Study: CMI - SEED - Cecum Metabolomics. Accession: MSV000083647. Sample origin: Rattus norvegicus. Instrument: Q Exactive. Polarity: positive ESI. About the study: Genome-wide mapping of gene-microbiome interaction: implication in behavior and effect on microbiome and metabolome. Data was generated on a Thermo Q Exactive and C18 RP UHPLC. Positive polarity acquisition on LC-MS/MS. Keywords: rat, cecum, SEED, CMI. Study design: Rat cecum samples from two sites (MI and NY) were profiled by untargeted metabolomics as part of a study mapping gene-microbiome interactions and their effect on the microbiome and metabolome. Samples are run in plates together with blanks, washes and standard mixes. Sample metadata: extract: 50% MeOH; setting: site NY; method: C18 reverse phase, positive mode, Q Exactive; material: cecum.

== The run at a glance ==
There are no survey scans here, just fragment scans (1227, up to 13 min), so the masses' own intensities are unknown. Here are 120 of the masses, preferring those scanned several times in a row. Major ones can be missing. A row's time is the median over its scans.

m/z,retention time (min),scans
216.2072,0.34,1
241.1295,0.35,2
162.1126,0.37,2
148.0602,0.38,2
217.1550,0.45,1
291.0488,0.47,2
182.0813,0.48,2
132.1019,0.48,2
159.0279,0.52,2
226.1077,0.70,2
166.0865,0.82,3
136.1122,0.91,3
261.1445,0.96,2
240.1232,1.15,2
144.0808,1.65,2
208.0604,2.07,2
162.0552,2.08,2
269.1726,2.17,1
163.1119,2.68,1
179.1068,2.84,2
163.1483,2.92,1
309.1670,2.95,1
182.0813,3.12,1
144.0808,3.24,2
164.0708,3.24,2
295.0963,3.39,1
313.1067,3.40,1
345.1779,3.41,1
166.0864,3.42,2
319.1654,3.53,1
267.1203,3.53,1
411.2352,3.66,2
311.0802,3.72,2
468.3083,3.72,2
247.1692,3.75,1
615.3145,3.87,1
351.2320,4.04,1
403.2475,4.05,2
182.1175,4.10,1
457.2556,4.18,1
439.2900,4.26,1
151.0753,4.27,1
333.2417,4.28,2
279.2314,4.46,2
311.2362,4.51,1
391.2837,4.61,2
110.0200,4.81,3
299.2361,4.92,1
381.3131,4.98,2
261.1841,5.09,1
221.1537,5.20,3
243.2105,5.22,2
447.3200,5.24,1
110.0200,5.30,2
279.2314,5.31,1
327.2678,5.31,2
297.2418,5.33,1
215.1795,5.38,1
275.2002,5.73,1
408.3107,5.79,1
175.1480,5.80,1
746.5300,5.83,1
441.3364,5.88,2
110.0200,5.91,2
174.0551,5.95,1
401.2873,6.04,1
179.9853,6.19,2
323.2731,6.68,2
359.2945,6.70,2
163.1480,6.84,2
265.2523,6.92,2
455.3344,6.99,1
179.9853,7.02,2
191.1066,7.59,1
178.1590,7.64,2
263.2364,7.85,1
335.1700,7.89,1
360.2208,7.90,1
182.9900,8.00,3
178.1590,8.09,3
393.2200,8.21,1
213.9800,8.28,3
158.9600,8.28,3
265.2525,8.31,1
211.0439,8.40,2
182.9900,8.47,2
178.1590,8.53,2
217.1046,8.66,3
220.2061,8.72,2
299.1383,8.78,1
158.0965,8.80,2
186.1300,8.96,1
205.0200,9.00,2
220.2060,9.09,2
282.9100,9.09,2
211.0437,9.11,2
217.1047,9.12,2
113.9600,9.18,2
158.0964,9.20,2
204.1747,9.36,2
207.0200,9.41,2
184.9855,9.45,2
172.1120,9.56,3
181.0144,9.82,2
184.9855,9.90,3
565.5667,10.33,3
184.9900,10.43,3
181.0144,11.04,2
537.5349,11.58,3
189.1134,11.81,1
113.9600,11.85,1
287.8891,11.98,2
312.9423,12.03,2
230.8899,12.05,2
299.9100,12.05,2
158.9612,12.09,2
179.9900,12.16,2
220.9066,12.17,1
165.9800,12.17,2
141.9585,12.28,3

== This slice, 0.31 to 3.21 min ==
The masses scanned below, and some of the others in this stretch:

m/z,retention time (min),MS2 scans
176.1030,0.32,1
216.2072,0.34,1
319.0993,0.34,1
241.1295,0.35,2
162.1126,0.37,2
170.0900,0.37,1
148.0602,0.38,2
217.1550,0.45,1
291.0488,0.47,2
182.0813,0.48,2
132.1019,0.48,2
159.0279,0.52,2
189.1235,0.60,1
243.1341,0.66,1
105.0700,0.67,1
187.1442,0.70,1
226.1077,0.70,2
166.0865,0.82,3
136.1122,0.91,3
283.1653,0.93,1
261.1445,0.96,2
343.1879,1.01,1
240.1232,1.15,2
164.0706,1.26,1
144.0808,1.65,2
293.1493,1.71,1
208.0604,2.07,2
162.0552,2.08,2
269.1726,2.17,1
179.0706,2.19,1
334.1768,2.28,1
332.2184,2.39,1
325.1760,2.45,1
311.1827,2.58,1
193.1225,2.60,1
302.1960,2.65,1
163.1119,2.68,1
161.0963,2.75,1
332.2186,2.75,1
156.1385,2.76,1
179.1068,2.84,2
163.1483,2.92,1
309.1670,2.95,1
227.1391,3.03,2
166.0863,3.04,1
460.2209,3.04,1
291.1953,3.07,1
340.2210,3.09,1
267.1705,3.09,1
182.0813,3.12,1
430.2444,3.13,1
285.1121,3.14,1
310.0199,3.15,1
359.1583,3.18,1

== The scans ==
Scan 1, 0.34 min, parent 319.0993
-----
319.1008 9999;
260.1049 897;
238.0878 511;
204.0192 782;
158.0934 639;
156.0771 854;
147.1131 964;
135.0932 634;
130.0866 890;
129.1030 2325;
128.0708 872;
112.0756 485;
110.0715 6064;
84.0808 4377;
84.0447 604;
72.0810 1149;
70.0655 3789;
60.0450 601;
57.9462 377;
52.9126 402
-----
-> Small ions: 112.0756 C6H10NO+, 84.0808 C5H10N+, 84.0447 C4H6NO+, 72.0810 C4H10N+, 70.0655 C4H8N+, 60.0450 C2H6NO+.

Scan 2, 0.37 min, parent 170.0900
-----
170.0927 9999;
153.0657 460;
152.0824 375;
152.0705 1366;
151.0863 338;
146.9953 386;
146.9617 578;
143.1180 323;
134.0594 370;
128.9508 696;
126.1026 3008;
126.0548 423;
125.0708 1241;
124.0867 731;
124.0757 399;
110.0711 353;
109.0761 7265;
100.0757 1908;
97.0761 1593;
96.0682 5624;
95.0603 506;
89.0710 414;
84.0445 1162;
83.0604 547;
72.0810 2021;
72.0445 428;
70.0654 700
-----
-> Small ions: 100.0757 C5H10NO+, 89.0710 C3H9N2O+, 72.0810 C4H10N+, 72.0445 C3H6NO+, 70.0654 C4H8N+.

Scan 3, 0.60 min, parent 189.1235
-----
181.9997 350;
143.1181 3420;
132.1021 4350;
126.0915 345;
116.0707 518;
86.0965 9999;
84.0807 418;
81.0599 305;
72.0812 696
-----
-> Likely formula C8H16N2O3 ([M+H]+, ion C8H17N2O3+). Likely class: Carboxylic acids and derivatives.
Possible structures for C8H16N2O3 [M+H]+ (probability):
  Gly-Ile, CCC(C)C(NC(=O)CN)C(=O)O (0.15)
  Gly-Leu, CC(C)CC(NC(=O)CN)C(=O)O (0.12)
  other (0.73)
Annotated peaks:
  72.0812 C4H10N+
  84.0807 C5H10N+
  86.0965 C5H12N+
  116.0707 C5H10NO2+
  132.1021 C6H14NO2+
  143.1181 C7H15N2O+

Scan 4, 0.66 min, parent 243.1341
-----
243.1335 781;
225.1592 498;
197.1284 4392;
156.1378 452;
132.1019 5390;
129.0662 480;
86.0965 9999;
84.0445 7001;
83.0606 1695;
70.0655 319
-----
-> Composition C11H19N2O4+; not identified further. Likely class: Carboxylic acids and derivatives.
Annotated peaks:
  83.0606 C4H7N2+
  84.0445 C4H6NO+
  86.0965 C5H12N+
  129.0662 C5H9N2O2+
  132.1019 C6H14NO2+
  156.1378 C9H18NO+
  197.1284 C10H17N2O2+
  243.1335 C11H19N2O4+ (precursor)

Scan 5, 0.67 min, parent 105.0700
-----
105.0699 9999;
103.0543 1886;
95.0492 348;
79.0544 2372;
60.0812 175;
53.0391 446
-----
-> Composition C8H9+; not identified further.
Annotated peaks:
  53.0391 C4H5+
  79.0544 C6H7+
  105.0699 C8H9+ (precursor)

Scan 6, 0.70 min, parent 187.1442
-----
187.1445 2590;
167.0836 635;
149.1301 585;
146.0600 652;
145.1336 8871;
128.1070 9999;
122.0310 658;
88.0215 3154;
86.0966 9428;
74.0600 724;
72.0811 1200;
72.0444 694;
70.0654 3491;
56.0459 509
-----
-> N-(5-acetamidopentyl)acetamide, CC(=O)NCCCCCNC(C)=O; C9H18N2O2, [M+H]+. No standard was run. Likely class: Carboxylic acids and derivatives.
Possible structures for C9H18N2O2 [M+H]+ (probability):
  N-(5-acetamidopentyl)acetamide, CC(=O)NCCCCCNC(C)=O (0.96)
  other (0.04)
Annotated peaks:
  70.0654 C4H8N+
  72.0444 C3H6NO+
  72.0811 C4H10N+
  74.0600 C3H8NO+
  86.0966 C5H12N+
  128.1070 C7H14NO+ (piece *CCCCCNC(C)=O)
  145.1336 C7H17N2O+
  187.1445 C9H19N2O2+ (precursor)

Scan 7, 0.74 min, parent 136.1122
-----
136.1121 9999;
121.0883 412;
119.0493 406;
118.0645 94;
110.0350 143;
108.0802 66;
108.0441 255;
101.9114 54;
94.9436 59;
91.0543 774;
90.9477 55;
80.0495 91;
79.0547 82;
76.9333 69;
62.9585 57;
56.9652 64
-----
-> Composition C9H14N+; not identified further.
Annotated peaks:
  79.0547 C6H7+
  80.0495 C5H6N+
  91.0543 C7H7+
  108.0802 C7H10N+
  121.0883 C8H11N+•
  136.1121 C9H14N+ (precursor)

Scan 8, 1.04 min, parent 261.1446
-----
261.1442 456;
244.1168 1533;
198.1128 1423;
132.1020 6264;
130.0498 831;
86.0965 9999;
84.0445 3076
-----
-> [M+H]+, C11H20N2O5, CC(C)CC(N=C(O)CCC(N)C(=O)O)C(=O)O, gamma-Glutamylleucine [level 2] Regioisomers cannot be ruled out by MS2. (Organic acids and derivatives > Carboxylic acids and derivatives).
Annotated peaks:
  84.0445 C4H6NO+
  86.0965 C5H12N+
  130.0498 C5H8NO3+
  132.1020 C6H14NO2+
  198.1128 C10H16NO3+
  244.1168 C11H18NO5+
  261.1442 C11H21N2O5+ (precursor)

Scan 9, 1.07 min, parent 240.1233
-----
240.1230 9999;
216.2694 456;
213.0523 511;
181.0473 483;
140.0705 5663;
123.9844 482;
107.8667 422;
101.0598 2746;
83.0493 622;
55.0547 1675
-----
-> Composition C12H18NO4+; not identified further.
Possible structures for C12H17NO4 [M+H]+ (probability):
  CCc1c(O)c(=O)ccn1CCCCC(=O)O (in silico) (0.17)
  other (0.83)
Annotated peaks:
  55.0547 C4H7+
  83.0493 C5H7O+
  101.0598 C5H9O2+
  140.0705 C7H10NO2+
  240.1230 C12H18NO4+ (precursor)

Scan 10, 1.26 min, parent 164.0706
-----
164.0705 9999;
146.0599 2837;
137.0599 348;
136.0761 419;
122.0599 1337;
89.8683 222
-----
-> Likely formula C9H9NO2 ([M+H]+, ion C9H10NO2+).
Possible structures for C9H9NO2 [M+H]+ (probability):
  CN1CC2=C(C(=O)CC=C2)C1=O (0.12)
  1,6,7,8-tetrahydroquinoline-2,5-dione, O=C1CCCc2[nH]c(=O)ccc21 (0.07)
  1,6,7,8-tetrahydroquinoline-4,5-dione, O=C1CCCc2[nH]ccc(=O)c21 (0.07)
  other (0.74)
Annotated peaks:
  122.0599 C7H8NO+
  136.0761 C8H10NO+
  137.0599 C8H9O2+
  146.0599 C9H8NO+
  164.0705 C9H10NO2+ (precursor)

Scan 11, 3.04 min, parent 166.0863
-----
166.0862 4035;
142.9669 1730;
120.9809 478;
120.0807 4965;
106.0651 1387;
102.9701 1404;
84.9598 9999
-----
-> Composition C9H12NO2+; not identified further. Much of the strong signal is not assigned to this ion.

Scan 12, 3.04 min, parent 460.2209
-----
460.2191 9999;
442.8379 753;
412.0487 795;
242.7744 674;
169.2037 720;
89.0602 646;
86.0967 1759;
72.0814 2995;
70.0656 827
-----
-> [M+Na]+ of C25H31N3O4; a weak lead is Dicoumaroyl Spermidine, O=C(C=Cc1ccc(O)cc1)NCCCCNCCCNC(=O)C=Cc1ccc(O)cc1 or something close to it. This ion alone may not settle the call.
Annotated peaks:
  70.0656 C4H8N+
  72.0814 C4H10N+
  86.0967 C5H12N+
  460.2191 C25H31N3NaO4+ (precursor)

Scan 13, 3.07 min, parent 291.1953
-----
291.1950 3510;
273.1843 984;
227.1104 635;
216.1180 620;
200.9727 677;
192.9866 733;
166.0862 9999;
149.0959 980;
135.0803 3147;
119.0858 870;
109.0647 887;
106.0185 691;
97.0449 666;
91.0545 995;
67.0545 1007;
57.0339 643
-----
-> Tentative composition C18H27O3+. Much of the strong signal is not assigned to this ion.

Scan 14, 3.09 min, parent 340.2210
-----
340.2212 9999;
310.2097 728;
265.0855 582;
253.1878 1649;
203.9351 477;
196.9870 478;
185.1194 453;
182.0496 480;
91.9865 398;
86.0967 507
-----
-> Mass differences fit CH2O to 310.2097. Small ions: 86.0967 C5H12N+.

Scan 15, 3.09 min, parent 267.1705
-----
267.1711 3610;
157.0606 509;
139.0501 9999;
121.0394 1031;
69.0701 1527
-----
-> Tentative composition C14H23N2O3+.
Annotated peaks:
  69.0701 C5H9+
  121.0394 C6H5N2O+
  139.0501 C6H7N2O2+
  157.0606 C6H9N2O3+
  267.1711 C14H23N2O3+ (precursor)

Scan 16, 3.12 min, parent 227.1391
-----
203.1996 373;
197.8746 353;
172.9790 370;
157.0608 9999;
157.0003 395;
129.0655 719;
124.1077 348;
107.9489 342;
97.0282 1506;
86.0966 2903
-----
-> Tentatively pentobarbital, CCCC(C)C1(CC)C(=O)NC(=O)NC1=O (C11H18N2O3, [M+H]+).
Possible structures for C11H18N2O3 [M+H]+ (probability):
  pentobarbital, CCCC(C)C1(CC)C(=O)NC(=O)NC1=O (0.59)
  Amobarbital, CCC1(CCC(C)C)C(=O)N=C(O)NC1=O (0.14)
  5-ethyl-5-pentan-3-yl-1,3-diazinane-2,4,6-trione, CCC(CC)C1(CC)C(=O)NC(=O)NC1=O (0.08)
  other (0.19)
Annotated peaks:
  86.0966 C5H12N+
  97.0282 C5H5O2+
  129.0655 C5H9N2O2+
  157.0608 C6H9N2O3+

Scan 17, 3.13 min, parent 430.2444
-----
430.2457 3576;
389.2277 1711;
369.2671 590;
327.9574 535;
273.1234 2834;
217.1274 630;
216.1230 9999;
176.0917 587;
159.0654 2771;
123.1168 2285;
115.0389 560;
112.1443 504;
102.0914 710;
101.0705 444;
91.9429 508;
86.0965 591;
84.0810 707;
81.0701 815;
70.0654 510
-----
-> [M+H]+ of C21H35NO8, probably COC(=O)CCC(=O)OCCN1C(C)(C)CC(OC(=O)CCC(=O)OC)CC1(C)C.
Possible structures for C21H35NO8 [M+H]+ (probability):
  COC(=O)CCC(=O)OCCN1C(C)(C)CC(OC(=O)CCC(=O)OC)CC1(C)C (0.75)
  other (0.25)
Annotated peaks:
  70.0654 C4H8N+
  81.0701 C6H9+
  84.0810 C5H10N+ tetrahydropyridinium (piperidine type)
  86.0965 C5H12N+
  102.0914 C5H12NO+
  115.0389 C5H7O3+ (piece *C(=O)CCC(=O)OC)
  123.1168 C9H15+
  159.0654 C7H11O4+ (piece *CCOC(=O)CCC(=O)OC)
  176.0917 C7H14NO4+
  216.1230 C10H18NO4+
  430.2457 C21H36NO8+ (precursor)

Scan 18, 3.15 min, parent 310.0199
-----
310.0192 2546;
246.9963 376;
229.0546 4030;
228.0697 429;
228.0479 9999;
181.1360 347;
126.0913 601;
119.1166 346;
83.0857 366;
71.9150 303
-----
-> Tentative composition C13H12NO4S2+.
Annotated peaks:
  228.0479 C13H10NOS+
  229.0546 C13H11NOS+•
  310.0192 C13H12NO4S2+ (precursor)

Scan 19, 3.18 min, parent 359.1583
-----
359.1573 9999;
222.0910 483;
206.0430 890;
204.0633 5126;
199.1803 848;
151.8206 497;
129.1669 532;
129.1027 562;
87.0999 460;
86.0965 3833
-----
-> Likely formula C17H24N2O5 ([M+Na]+, ion C17H24N2NaO5+). A better scan would help confirm this.
Annotated peaks:
  86.0965 C5H12N+
  129.1027 C6H13N2O+
  204.0633 C9H11NNaO3+
  206.0430 C8H9NNaO4+
  222.0910 C15H12NO+
  359.1573 C17H24N2NaO5+ (precursor)

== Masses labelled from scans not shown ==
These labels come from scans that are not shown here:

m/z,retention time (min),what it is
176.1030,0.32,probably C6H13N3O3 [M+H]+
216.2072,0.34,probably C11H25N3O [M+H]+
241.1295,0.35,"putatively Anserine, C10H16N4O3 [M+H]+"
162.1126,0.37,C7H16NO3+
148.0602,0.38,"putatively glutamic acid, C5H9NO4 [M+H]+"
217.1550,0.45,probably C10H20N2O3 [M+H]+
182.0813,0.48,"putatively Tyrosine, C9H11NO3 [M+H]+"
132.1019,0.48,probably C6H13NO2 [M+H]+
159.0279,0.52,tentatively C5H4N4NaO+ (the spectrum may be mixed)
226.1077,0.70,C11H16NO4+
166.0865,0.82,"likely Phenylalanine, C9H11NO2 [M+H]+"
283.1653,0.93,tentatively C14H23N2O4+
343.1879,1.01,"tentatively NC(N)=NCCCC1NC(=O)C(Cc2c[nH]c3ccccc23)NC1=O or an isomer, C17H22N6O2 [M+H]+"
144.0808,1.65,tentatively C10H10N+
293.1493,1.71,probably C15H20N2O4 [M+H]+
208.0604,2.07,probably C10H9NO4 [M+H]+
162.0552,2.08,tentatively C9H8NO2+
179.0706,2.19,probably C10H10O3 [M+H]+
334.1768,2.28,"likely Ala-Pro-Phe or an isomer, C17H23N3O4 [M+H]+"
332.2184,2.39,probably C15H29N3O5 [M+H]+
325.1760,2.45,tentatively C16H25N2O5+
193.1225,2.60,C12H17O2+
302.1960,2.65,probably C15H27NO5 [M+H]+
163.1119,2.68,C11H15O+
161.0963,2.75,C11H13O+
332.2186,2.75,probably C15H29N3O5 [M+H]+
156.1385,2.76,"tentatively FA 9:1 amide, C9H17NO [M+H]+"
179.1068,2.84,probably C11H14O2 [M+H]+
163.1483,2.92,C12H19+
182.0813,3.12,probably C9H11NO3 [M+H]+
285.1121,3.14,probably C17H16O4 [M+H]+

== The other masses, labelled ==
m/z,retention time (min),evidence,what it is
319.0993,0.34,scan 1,not assigned
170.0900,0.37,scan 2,not assigned
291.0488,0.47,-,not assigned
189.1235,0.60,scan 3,probably C8H16N2O3 [M+H]+
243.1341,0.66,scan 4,C11H19N2O4+
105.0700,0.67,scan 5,C8H9+
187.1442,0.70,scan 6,"N-(5-acetamidopentyl)acetamide, C9H18N2O2 [M+H]+"
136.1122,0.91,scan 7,C9H14N+
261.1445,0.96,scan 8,"putatively gamma-Glutamylleucine or an isomer, C11H20N2O5 [M+H]+"
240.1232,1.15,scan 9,C12H18NO4+
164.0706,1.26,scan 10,probably C9H9NO2 [M+H]+
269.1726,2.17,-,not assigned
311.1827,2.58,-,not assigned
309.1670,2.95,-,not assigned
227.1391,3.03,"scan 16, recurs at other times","tentatively pentobarbital, C11H18N2O3 [M+H]+ (perhaps background, or a peak's tail)"
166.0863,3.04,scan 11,probably C9H12NO2+ (the spectrum may be mixed)
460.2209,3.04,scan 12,"tentatively Dicoumaroyl Spermidine or an isomer, C25H31N3O4 [M+Na]+"
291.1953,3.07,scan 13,tentatively C18H27O3+ (the spectrum may be mixed)
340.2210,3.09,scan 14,not assigned
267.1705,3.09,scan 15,tentatively C14H23N2O3+
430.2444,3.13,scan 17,"likely COC(=O)CCC(=O)OCCN1C(C)(C)CC(OC(=O)CCC(=O)OC)CC1(C)C, C21H35NO8 [M+H]+, usually a lab contaminant"
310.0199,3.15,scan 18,tentatively C13H12NO4S2+
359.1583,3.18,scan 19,probably C17H24N2O5 [M+Na]+